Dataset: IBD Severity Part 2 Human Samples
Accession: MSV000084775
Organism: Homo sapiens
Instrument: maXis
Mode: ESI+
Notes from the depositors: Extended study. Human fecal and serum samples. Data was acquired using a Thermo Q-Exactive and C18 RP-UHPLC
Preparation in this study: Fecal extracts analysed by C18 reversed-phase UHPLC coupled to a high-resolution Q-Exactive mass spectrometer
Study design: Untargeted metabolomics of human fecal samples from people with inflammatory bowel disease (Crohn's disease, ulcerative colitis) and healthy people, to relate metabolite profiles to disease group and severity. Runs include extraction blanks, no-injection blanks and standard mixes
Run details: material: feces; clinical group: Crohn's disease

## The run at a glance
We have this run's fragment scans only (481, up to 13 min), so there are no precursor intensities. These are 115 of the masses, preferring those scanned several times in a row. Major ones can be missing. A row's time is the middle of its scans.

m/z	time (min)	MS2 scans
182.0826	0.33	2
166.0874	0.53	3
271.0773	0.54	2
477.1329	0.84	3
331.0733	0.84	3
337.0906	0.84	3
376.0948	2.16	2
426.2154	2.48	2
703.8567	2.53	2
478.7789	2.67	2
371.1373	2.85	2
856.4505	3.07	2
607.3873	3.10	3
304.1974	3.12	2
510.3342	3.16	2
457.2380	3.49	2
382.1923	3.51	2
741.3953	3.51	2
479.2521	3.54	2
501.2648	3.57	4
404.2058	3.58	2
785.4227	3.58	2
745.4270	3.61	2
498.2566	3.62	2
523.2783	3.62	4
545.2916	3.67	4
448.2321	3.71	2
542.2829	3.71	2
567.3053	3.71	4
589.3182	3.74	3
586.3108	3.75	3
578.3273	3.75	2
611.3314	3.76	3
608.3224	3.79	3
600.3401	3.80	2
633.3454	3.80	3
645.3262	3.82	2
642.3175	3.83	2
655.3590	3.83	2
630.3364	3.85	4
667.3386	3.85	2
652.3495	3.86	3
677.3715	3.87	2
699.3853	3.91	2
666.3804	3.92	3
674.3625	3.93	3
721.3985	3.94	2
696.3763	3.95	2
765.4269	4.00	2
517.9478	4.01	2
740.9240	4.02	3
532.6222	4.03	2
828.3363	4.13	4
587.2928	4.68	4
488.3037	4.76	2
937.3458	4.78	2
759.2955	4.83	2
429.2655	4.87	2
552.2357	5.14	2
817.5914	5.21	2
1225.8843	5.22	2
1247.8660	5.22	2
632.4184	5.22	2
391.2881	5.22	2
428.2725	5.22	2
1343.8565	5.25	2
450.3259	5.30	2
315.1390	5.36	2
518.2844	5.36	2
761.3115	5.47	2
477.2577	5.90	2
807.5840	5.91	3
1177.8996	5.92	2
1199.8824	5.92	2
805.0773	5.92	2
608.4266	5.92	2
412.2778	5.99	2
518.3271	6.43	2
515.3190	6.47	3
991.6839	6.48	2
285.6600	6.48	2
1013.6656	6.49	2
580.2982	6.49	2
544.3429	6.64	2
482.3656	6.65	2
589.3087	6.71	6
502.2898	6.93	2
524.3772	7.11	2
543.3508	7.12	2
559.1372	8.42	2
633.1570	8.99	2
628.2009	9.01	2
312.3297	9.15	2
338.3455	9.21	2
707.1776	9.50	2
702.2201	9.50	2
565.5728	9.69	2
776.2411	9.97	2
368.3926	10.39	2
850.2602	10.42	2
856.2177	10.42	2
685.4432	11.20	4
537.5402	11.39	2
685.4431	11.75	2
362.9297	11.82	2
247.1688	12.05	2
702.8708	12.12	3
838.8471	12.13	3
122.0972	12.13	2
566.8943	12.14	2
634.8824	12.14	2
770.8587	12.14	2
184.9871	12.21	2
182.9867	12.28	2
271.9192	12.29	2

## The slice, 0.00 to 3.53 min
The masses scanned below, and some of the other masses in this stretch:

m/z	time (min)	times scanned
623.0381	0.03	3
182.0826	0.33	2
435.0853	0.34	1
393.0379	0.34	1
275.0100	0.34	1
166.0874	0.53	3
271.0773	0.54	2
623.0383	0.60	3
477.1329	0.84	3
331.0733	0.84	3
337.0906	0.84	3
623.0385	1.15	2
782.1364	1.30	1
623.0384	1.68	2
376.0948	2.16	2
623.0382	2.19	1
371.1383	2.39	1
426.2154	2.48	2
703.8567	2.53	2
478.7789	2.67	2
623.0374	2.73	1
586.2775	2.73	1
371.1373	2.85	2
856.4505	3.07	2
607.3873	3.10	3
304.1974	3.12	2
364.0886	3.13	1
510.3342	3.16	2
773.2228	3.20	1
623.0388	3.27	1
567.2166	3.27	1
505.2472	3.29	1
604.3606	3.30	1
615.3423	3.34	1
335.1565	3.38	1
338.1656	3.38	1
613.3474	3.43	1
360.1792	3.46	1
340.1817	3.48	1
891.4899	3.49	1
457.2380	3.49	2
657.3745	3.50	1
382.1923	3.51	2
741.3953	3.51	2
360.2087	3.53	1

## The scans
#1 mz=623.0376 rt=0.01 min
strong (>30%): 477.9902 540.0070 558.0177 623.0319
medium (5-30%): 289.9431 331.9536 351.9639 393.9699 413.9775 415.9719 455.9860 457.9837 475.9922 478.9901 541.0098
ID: Reads as inorganic or metal-containing ion. A better scan would help confirm this. Confidence 0.78.

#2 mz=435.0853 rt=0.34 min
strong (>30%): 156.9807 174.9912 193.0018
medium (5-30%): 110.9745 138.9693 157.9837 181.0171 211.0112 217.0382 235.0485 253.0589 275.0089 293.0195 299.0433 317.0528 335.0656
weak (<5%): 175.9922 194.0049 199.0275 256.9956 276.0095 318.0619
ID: Reads as metal adduct ion. Confidence 0.69.

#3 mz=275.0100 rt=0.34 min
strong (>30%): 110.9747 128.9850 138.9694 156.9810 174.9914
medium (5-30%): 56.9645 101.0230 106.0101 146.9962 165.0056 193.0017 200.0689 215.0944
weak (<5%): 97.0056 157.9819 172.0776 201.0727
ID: Reads as metal adduct ion. Confidence 0.84.

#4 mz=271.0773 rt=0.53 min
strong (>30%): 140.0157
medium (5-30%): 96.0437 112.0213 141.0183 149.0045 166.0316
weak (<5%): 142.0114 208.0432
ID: [M+H]+ of C11H14N2O4S, probably 3-(Cystein-S-yl)paracetamol, CC(=O)Nc1ccc(O)c(SCC(N)C(=O)O)c1. Confidence 0.75. Likely class: Carboxylic acids and derivatives.
Chance of each structure for C11H14N2O4S [M+H]+: 3-(Cystein-S-yl)paracetamol, CC(=O)Nc1ccc(O)c(SCC(N)C(=O)O)c1 (75%) | something else (25%)
Peak formulas, by exact mass: 96.0437 C5H6NO+ | 112.0213 C5H6NS+ | 140.0157 C6H6NOS+ | 149.0045 C8H5OS+ | 166.0316 C8H8NOS+

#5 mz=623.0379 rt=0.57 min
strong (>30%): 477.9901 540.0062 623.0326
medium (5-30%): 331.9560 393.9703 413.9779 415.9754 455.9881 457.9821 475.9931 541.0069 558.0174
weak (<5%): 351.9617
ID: Reads as inorganic or metal-containing ion. A better scan would help confirm this. Confidence 0.78.

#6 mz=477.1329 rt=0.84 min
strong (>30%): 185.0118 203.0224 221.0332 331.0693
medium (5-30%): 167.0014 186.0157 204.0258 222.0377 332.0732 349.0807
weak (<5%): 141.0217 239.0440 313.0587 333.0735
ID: Reads as metal adduct ion. Confidence 0.73.

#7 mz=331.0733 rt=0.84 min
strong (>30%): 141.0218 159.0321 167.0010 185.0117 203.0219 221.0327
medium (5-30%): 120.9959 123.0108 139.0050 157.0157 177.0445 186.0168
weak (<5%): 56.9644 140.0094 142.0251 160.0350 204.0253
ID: Reads as metal adduct ion. Confidence 0.62.

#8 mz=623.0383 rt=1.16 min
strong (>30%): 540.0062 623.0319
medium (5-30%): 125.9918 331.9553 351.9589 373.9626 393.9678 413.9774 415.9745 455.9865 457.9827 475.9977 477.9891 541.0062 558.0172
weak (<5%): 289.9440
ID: Reads as inorganic or metal-containing ion. A better scan would help confirm this. Confidence 0.78.

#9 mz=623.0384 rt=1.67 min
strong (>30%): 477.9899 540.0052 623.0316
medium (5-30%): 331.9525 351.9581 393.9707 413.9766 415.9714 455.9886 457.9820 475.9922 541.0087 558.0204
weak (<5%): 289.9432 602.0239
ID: Reads as inorganic or metal-containing ion. A better scan would help confirm this. Confidence 0.78.

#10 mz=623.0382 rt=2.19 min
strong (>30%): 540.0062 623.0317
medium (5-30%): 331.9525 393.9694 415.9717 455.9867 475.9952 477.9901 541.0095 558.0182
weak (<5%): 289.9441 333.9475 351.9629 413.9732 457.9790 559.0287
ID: Reads as inorganic or metal-containing ion. A better scan would help confirm this. Confidence 0.78.

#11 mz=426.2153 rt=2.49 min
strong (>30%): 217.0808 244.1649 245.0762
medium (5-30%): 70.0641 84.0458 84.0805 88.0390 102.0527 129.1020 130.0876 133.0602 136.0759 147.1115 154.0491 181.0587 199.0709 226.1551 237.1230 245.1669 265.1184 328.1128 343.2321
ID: Small ions: 147.1115 C6H15N2O2+, 136.0759 C8H10NO+, 129.1020 C6H13N2O+, 88.0390 C3H6NO2+, 84.0805 C5H10N+, 70.0641 C4H8N+. Formula: undetermined. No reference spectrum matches.

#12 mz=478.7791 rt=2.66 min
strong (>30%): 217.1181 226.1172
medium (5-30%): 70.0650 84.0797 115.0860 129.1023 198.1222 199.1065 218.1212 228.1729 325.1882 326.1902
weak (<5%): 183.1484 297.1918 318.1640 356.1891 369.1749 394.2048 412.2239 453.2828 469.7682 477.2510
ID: Small ions: 129.1023 C6H13N2O+, 115.0860 C5H11N2O+, 84.0797 C5H10N+, 70.0650 C4H8N+. Possible markers: 70.0650 (proline immonium). Formula: undetermined. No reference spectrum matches.

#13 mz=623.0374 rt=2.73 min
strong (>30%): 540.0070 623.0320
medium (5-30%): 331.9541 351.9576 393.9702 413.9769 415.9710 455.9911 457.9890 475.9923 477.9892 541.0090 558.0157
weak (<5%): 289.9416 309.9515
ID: Reads as inorganic or metal-containing ion. A better scan would help confirm this. Confidence 0.78.

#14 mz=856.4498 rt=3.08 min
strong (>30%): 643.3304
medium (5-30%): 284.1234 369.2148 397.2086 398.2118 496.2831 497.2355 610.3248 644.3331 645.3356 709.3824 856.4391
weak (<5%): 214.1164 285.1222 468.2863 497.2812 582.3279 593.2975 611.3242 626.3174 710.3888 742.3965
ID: Ion C37H62N9O14+, likely [M+H]+ of C37H61N9O14; structure open. Confidence 0.84. Likely class: Carboxylic acids and derivatives.
Chance of each structure for C37H61N9O14 [M+H]+: CCC(C)C(NC(=O)C(CCC(=O)O)NC(=O)CNC(=O)C1CCCN1C(=O)C(NC(=O)C(N)CC(N)=O)C(C)C)C(=O)NC(C(=O)NC(CCC(=O)O)C(=O)O)C(C)C (in silico) (7%) | CC(C)CC(NC(=O)C(CCC(=O)O)NC(=O)CNC(=O)C1CCCN1C(=O)C(NC(=O)C(N)CC(N)=O)C(C)C)C(=O)NC(C(=O)NC(CCC(=O)O)C(=O)O)C(C)C (in silico) (4%) | something else (89%)
Peak formulas, by exact mass: 397.2086 C19H25N8O2+ | 710.3888 C29H56N7O13+ | 856.4391 precursor

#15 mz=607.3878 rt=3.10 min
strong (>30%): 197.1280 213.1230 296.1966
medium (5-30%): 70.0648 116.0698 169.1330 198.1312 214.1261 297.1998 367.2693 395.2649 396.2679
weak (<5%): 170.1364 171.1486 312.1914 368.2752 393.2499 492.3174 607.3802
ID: [M+H]+ of C30H50N6O7; a weak lead is CC(C)C(NC(=O)C1CCCN1)C(=O)NC(C(=O)NC(C(=O)N1CCCC1C(=O)N1CCCC1C(=O)O)C(C)C)C(C)C or something close to it. Confidence 0.65. Likely class: Polypeptides.
Peak formulas, by exact mass: 70.0648 C4H8N+ | 116.0698 C5H10NO2+ | 169.1330 C9H17N2O+ | 197.1280 C10H17N2O2+ | 213.1230 C10H17N2O3+ | 296.1966 C15H26N3O3+ | 312.1914 C15H26N3O4+ | 607.3802 precursor

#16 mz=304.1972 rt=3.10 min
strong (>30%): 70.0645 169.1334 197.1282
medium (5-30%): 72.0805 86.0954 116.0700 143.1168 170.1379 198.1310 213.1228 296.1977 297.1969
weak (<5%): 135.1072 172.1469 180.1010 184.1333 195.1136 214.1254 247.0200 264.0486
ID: Small ions: 169.1334 C9H17N2O+, 116.0700 C5H10NO2+, 86.0954 C5H12N+, 72.0805 C4H10N+, 70.0645 C4H8N+. Possible markers: 70.0645 (proline immonium). Formula: undetermined. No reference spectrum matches.

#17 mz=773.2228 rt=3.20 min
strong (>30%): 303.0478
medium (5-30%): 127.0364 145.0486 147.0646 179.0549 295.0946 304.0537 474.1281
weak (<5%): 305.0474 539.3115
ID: [M+H]+ of C33H40O21; a weak lead is Peruvianoside III, CC1OC(OCC2OC(Oc3c(-c4ccc(O)c(O)c4)oc4cc(O)cc(O)c4c3=O)C(OC3OC(CO)C(O)C(O)C3O)C(O)C2O)C(O)C(O)C1O or something close to it. Confidence 0.52. Likely class: Flavonoids.
Peak formulas, by exact mass: 145.0486 C6H9O4+ | 147.0646 C6H11O4+ | 179.0549 C6H11O6+ | 295.0946 C18H15O4+ | 303.0478 C15H11O7+

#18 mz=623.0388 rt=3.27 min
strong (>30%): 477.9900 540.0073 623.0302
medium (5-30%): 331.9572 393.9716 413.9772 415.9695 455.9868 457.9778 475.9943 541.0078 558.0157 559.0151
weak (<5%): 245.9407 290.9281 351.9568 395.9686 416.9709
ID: Reads as inorganic or metal-containing ion. A better scan would help confirm this. Confidence 0.78.

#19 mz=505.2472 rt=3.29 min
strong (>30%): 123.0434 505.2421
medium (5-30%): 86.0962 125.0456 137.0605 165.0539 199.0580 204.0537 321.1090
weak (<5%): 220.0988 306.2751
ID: Small ions: 123.0434 C7H7O2+, 86.0962 C5H12N+. Possible markers: 86.0962 (leucine or isoleucine immonium). Formula: undetermined. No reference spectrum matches.

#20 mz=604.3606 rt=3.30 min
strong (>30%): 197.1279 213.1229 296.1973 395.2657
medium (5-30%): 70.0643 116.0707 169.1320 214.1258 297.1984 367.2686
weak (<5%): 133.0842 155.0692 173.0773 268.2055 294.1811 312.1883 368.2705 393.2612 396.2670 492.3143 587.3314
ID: Small ions: 116.0707 C5H10NO2+, 70.0643 C4H8N+. Formula: undetermined. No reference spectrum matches.

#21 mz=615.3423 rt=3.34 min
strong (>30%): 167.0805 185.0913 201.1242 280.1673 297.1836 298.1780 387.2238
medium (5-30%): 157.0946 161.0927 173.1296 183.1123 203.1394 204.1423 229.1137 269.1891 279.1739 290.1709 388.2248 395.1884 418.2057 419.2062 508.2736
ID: Tentative composition C27H47N6O10+. A better scan would help confirm this. Confidence 0.76.
Peak formulas, by exact mass: 167.0805 C8H11N2O2+ | 183.1123 C9H15N2O2+ | 185.0913 C8H13N2O3+ | 229.1137 C5H17N4O6+ | 269.1891 C19H25O+ | 279.1739 C20H23O+ | 290.1709 C12H24N3O5+ | 297.1836 C20H25O2+ | 298.1780 C19H24NO2+ | 418.2057 C19H32NO9+ | 508.2736 C24H38N5O7+

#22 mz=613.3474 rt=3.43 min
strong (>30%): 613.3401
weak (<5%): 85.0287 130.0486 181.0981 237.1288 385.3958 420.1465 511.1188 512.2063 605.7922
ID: Tentative composition C26H54NaO14+. Another ion of the same compound would help confirm this.

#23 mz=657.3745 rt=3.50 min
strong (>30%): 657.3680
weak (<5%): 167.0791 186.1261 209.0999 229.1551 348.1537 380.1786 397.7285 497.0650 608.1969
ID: Tentative composition C28H58NaO15+. Another ion of the same compound would help confirm this.

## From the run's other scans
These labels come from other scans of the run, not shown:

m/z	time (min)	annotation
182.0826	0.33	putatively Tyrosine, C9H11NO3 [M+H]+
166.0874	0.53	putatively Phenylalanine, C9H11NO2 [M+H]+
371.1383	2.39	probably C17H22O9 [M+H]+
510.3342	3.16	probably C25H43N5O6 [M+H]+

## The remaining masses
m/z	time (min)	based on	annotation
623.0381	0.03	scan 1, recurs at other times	probably an inorganic or metal-containing ion (perhaps background, or a peak's tail)
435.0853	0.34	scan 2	probably a metal adduct ion
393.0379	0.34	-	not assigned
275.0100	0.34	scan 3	probably a metal adduct ion
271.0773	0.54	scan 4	likely 3-(Cystein-S-yl)paracetamol, C11H14N2O4S [M+H]+
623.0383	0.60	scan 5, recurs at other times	probably an inorganic or metal-containing ion (perhaps background, or a peak's tail)
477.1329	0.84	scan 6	probably a metal adduct ion
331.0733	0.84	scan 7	probably a metal adduct ion
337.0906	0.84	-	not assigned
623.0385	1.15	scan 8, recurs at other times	probably an inorganic or metal-containing ion (perhaps background, or a peak's tail)
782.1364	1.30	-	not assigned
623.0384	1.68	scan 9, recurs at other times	probably an inorganic or metal-containing ion (perhaps background, or a peak's tail)
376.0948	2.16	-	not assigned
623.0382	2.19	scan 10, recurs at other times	probably an inorganic or metal-containing ion (perhaps background, or a peak's tail)
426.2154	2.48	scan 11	not assigned
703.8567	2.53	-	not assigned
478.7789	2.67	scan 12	not assigned
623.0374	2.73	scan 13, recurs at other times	probably an inorganic or metal-containing ion (perhaps background, or a peak's tail)
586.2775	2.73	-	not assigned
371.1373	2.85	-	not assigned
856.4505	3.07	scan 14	probably C37H61N9O14 [M+H]+
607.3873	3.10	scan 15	tentatively CC(C)C(NC(=O)C1CCCN1)C(=O)NC(C(=O)NC(C(=O)N1CCCC1C(=O)N1CCCC1C(=O)O)C(C)C)C(C)C or an isomer, C30H50N6O7 [M+H]+
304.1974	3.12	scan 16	not assigned
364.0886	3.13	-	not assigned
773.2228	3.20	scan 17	tentatively Peruvianoside III or an isomer, C33H40O21 [M+H]+
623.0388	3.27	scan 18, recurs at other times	probably an inorganic or metal-containing ion (perhaps background, or a peak's tail)
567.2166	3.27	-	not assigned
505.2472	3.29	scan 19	not assigned
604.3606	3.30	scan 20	not assigned
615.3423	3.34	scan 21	tentatively C27H47N6O10+
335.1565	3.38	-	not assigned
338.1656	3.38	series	likely an ethoxylated polymer, in a series 44.026 Da apart in neutral mass
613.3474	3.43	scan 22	tentatively C26H54NaO14+
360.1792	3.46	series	likely an ethoxylated polymer, in a series 44.026 Da apart in neutral mass
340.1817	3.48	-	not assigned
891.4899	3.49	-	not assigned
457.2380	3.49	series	likely an ethoxylated polymer, in a series 44.026 Da apart in neutral mass
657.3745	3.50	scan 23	tentatively C28H58NaO15+
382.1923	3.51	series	likely an ethoxylated polymer, in a series 44.026 Da apart in neutral mass
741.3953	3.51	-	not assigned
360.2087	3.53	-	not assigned